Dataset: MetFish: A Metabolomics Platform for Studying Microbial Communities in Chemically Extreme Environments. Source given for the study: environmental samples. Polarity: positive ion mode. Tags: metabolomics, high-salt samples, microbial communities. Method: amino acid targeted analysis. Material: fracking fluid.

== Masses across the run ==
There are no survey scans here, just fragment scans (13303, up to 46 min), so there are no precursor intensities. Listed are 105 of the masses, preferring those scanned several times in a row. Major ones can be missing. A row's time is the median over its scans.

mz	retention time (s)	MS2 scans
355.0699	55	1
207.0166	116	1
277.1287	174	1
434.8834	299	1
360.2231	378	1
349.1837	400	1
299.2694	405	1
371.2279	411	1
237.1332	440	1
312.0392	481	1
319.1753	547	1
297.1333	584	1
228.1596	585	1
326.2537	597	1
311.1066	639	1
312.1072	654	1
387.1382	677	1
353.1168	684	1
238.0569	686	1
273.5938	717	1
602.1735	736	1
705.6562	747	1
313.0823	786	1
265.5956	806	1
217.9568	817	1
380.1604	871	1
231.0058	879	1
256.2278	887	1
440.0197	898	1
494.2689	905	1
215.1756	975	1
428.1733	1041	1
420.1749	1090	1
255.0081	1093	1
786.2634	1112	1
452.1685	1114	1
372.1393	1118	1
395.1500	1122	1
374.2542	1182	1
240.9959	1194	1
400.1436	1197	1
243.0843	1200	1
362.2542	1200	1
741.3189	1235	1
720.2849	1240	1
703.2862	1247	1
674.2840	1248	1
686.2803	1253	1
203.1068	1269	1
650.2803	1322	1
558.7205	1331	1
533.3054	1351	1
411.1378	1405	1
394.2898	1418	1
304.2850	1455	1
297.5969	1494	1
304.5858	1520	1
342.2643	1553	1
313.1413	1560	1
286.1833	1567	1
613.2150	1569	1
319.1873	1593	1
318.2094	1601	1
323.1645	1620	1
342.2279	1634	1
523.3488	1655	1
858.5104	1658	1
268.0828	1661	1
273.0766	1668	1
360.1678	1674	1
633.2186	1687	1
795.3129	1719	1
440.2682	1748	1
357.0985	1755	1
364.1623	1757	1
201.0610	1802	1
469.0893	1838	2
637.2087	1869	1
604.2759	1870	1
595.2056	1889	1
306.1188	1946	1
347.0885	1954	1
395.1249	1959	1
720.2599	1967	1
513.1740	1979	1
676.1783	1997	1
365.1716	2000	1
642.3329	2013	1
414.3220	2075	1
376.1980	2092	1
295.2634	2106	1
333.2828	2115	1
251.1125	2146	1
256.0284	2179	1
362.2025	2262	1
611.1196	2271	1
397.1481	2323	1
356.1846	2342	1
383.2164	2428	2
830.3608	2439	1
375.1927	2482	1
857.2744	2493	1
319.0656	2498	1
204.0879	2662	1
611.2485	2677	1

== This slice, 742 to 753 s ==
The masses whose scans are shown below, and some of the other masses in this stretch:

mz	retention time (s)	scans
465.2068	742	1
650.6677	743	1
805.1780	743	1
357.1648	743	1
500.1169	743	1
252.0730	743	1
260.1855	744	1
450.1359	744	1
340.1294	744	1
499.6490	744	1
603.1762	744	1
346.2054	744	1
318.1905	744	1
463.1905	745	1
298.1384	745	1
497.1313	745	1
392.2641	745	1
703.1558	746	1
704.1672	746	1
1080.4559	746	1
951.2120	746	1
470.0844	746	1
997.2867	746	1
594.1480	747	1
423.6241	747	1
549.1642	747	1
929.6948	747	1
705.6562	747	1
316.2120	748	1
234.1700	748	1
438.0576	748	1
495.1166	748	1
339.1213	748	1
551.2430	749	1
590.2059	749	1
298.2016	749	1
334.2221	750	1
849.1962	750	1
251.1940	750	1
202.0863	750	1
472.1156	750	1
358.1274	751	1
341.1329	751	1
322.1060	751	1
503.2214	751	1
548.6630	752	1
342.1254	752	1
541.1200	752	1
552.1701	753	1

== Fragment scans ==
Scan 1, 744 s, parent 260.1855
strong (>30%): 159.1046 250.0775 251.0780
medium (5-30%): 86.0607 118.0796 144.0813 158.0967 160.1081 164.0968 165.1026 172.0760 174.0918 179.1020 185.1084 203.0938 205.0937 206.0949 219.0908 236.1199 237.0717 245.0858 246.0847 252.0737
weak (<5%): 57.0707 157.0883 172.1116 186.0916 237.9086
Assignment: Low-mass fragments fit 86.0607 C4H8NO+.

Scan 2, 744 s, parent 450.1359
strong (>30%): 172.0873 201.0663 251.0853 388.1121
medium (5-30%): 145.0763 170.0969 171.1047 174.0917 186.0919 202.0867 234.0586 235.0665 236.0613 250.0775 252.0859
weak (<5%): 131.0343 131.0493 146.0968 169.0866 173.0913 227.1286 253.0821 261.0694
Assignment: Low-mass fragments fit 172.0873 C10H10N3+, 145.0763 C9H9N2+.

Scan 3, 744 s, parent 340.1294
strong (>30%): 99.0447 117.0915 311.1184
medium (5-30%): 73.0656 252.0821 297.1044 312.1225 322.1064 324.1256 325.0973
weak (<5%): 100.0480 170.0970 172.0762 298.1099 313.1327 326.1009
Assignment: Best ion formula, uncertain: C18H18N3O4+.

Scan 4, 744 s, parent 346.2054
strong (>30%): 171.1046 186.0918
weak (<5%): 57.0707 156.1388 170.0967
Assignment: Ranked ion formulas (unconfirmed): C17H32NO4S+, score 0.55. The first would be C17H31NO4S as [M+H]+.

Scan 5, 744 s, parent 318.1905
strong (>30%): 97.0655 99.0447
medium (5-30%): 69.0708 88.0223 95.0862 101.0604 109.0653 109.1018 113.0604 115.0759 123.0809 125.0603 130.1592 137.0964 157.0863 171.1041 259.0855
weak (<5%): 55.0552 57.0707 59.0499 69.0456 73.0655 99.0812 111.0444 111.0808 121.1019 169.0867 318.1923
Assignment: Likely formula C15H24O6 ([M+NH4]+, ion C15H28NO6+). Estimated probability 0.87.
Peak formulas, by exact mass: m/z 55.0552 C4H7+; m/z 69.0708 C5H9+; m/z 95.0862 C7H11+; m/z 97.0655 C6H9O+; m/z 99.0447 C5H7O2+; m/z 99.0812 C6H11O+; m/z 101.0604 C5H9O2+; m/z 109.0653 C7H9O+; m/z 109.1018 C8H13+; m/z 111.0444 C6H7O2+; m/z 111.0808 C7H11O+; m/z 113.0604 C6H9O2+; m/z 115.0759 C6H11O2+; m/z 123.0809 C8H11O+; m/z 125.0603 C7H9O2+; m/z 137.0964 C9H13O+; m/z 157.0863 C8H13O3+; m/z 318.1923 C15H28NO6+ (precursor)

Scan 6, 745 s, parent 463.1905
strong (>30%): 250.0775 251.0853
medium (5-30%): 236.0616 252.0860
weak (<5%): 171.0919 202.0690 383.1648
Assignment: Ranked ion formulas (unconfirmed): C23H31N2O6S+, score 0.66. The first would be C23H30N2O6S as [M+H]+.

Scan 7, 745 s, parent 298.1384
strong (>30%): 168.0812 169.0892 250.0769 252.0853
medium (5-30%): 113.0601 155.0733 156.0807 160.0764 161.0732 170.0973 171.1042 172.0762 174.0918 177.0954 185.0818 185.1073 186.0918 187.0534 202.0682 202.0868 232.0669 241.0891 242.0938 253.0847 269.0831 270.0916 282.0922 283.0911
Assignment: Low-mass fragments fit 113.0601 C6H9O2+. Ranked ion formulas (unconfirmed): C17H20N3S+, score 0.11.

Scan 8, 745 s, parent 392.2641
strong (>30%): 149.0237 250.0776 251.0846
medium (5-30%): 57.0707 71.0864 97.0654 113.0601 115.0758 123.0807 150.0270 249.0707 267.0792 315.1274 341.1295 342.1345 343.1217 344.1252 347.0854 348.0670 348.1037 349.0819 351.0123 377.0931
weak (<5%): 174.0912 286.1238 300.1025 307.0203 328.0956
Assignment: Low-mass fragments fit 115.0758 C6H11O2+, 113.0601 C6H9O2+, 97.0654 C6H9O+, 71.0864 C5H11+, 57.0707 C4H9+.

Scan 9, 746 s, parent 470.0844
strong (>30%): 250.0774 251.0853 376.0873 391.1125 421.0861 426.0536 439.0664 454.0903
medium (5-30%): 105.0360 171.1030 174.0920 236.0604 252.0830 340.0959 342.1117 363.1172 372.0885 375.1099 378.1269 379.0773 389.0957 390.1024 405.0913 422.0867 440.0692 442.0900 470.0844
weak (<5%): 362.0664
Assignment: Reads as metal adduct ion. Estimated probability 0.50.

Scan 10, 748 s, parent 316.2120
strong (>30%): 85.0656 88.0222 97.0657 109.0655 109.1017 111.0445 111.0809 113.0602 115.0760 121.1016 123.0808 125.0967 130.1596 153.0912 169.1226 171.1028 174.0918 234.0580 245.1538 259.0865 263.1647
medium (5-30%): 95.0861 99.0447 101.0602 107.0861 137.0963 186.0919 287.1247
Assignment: Best ion formula, uncertain: C16H30NO5+. Estimated probability 0.81.
Peak formulas, by exact mass: m/z 85.0656 C5H9O+; m/z 95.0861 C7H11+; m/z 97.0657 C6H9O+; m/z 99.0447 C5H7O2+; m/z 101.0602 C5H9O2+; m/z 107.0861 C8H11+; m/z 109.0655 C7H9O+; m/z 109.1017 C8H13+; m/z 111.0445 C6H7O2+; m/z 111.0809 C7H11O+; m/z 113.0602 C6H9O2+; m/z 115.0760 C6H11O2+; m/z 121.1016 C9H13+; m/z 123.0808 C8H11O+; m/z 125.0967 C8H13O+; m/z 137.0963 C9H13O+; m/z 153.0912 C9H13O2+; m/z 169.1226 C10H17O2+; m/z 245.1538 C16H21O2+; m/z 263.1647 C16H23O3+

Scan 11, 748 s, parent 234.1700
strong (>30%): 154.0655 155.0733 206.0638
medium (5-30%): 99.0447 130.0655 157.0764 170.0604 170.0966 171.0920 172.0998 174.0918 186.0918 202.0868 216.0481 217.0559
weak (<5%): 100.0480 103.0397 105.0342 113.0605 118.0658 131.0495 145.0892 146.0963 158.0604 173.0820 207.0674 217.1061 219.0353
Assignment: Unknown.

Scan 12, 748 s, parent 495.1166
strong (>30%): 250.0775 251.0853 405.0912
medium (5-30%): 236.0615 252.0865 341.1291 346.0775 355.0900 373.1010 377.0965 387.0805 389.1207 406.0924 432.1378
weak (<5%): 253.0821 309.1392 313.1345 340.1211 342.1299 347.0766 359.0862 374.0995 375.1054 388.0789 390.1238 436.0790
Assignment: Best ion formula, uncertain: C24H23N4O4S2+. Estimated probability 0.56.
Peak formulas, by exact mass: m/z 250.0775 C12H14N2O2S+•; m/z 251.0853 C12H15N2O2S+; m/z 377.0965 C21H17N2O3S+; m/z 387.0805 C22H15N2O3S+; m/z 405.0912 C22H17N2O4S+

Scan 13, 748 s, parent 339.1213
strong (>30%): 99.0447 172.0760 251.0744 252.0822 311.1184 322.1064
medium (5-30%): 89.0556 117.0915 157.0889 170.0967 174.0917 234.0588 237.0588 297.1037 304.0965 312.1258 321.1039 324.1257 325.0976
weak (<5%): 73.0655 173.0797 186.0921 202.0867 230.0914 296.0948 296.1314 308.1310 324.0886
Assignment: Best ion formula, uncertain: C15H24KO6+. This ion alone may not settle the call. Much of the strong signal is not assigned to this ion.

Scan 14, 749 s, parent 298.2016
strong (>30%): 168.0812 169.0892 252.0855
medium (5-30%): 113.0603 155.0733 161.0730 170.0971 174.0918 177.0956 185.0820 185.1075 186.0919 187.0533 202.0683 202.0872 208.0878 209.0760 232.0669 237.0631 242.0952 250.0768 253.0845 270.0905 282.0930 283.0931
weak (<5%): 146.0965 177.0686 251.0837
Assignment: Best ion formula, uncertain: C16H28NO4+. Much of the strong signal is not assigned to this ion.

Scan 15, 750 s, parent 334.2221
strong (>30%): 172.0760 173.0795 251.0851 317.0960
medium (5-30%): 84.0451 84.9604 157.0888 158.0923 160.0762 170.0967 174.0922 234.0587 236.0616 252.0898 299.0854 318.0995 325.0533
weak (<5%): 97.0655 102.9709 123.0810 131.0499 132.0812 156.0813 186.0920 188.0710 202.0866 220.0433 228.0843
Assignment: Best ion formula, uncertain: C16H32NO6+. This ion alone may not settle the call. Much of the strong signal is not assigned to this ion.

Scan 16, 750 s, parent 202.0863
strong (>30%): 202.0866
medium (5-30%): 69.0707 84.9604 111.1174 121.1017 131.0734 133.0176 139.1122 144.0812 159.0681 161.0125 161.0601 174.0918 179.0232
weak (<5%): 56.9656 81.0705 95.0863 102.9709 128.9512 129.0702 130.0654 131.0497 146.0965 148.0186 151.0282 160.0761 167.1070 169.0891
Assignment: Best ion formula, uncertain: C12H12NO2+.

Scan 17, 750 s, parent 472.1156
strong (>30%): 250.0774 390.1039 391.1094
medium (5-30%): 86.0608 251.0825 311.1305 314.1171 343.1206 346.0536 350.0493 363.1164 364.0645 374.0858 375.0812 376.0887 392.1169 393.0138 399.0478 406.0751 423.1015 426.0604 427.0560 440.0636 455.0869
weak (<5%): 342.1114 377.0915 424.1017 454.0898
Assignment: Low-mass fragments fit 86.0608 C4H8NO+. Ranked ion formulas (unconfirmed): C20H23N3NaO7S+, score 0.21.

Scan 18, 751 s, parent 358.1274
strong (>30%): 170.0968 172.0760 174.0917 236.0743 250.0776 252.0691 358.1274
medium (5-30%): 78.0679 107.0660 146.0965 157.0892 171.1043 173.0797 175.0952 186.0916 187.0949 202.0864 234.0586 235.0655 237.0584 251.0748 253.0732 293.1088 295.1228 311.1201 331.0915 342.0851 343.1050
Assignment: Low-mass fragments fit 146.0965 C10H12N+.

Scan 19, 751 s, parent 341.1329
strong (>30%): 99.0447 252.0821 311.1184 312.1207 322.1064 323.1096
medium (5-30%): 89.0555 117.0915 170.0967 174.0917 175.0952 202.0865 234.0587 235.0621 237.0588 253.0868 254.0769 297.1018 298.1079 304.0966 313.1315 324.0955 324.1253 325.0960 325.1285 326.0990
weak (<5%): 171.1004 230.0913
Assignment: Low-mass fragments fit 117.0915 C6H13O2+, 99.0447 C5H7O2+.

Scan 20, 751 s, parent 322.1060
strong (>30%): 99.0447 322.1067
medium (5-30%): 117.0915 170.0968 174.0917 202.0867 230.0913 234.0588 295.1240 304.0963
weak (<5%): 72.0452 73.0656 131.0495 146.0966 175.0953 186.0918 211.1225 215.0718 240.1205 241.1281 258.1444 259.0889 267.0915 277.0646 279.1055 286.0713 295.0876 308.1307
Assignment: Losses from the precursor: H2O to 304.0963. Low-mass fragments fit 146.0966 C10H12N+, 117.0915 C6H13O2+, 99.0447 C5H7O2+, 73.0656 C4H9O+.

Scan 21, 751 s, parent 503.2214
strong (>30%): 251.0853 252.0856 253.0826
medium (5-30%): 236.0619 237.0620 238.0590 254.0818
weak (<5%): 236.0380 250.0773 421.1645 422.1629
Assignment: Ranked ion formulas (unconfirmed): C26H35N2O6S+, score 0.49; C20H36N2NaO11+, score 0.29.

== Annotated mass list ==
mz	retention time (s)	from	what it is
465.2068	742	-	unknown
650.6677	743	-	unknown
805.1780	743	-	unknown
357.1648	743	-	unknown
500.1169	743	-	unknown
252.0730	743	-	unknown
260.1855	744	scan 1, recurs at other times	unknown (perhaps background, or a peak's tail)
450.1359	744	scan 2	unknown
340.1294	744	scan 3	tentatively C18H18N3O4+
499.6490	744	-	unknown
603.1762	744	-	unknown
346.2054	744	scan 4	unknown
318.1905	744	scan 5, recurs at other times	probably C15H24O6 [M+NH4]+ (perhaps background, or a peak's tail)
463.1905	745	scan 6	unknown
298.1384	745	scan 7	unknown
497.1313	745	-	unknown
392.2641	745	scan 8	unknown
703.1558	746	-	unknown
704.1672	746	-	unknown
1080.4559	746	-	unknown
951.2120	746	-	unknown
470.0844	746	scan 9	probably a metal adduct ion
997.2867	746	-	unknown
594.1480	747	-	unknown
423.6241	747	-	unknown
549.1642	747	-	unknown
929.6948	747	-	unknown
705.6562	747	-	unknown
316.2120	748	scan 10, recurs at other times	tentatively C16H30NO5+ (perhaps background, or a peak's tail)
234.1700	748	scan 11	unknown
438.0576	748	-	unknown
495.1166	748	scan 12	tentatively C24H23N4O4S2+
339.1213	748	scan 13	tentatively C15H24KO6+ (the spectrum may be mixed)
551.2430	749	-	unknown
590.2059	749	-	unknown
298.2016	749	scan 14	tentatively C16H28NO4+ (the spectrum may be mixed)
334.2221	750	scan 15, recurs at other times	tentatively C16H32NO6+ (the spectrum may be mixed) (perhaps background, or a peak's tail)
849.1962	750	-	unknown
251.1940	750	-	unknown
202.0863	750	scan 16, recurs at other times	tentatively C12H12NO2+ (perhaps background, or a peak's tail)
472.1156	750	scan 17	unknown
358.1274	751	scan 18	unknown
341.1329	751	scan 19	unknown
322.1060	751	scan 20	unknown
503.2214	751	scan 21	unknown
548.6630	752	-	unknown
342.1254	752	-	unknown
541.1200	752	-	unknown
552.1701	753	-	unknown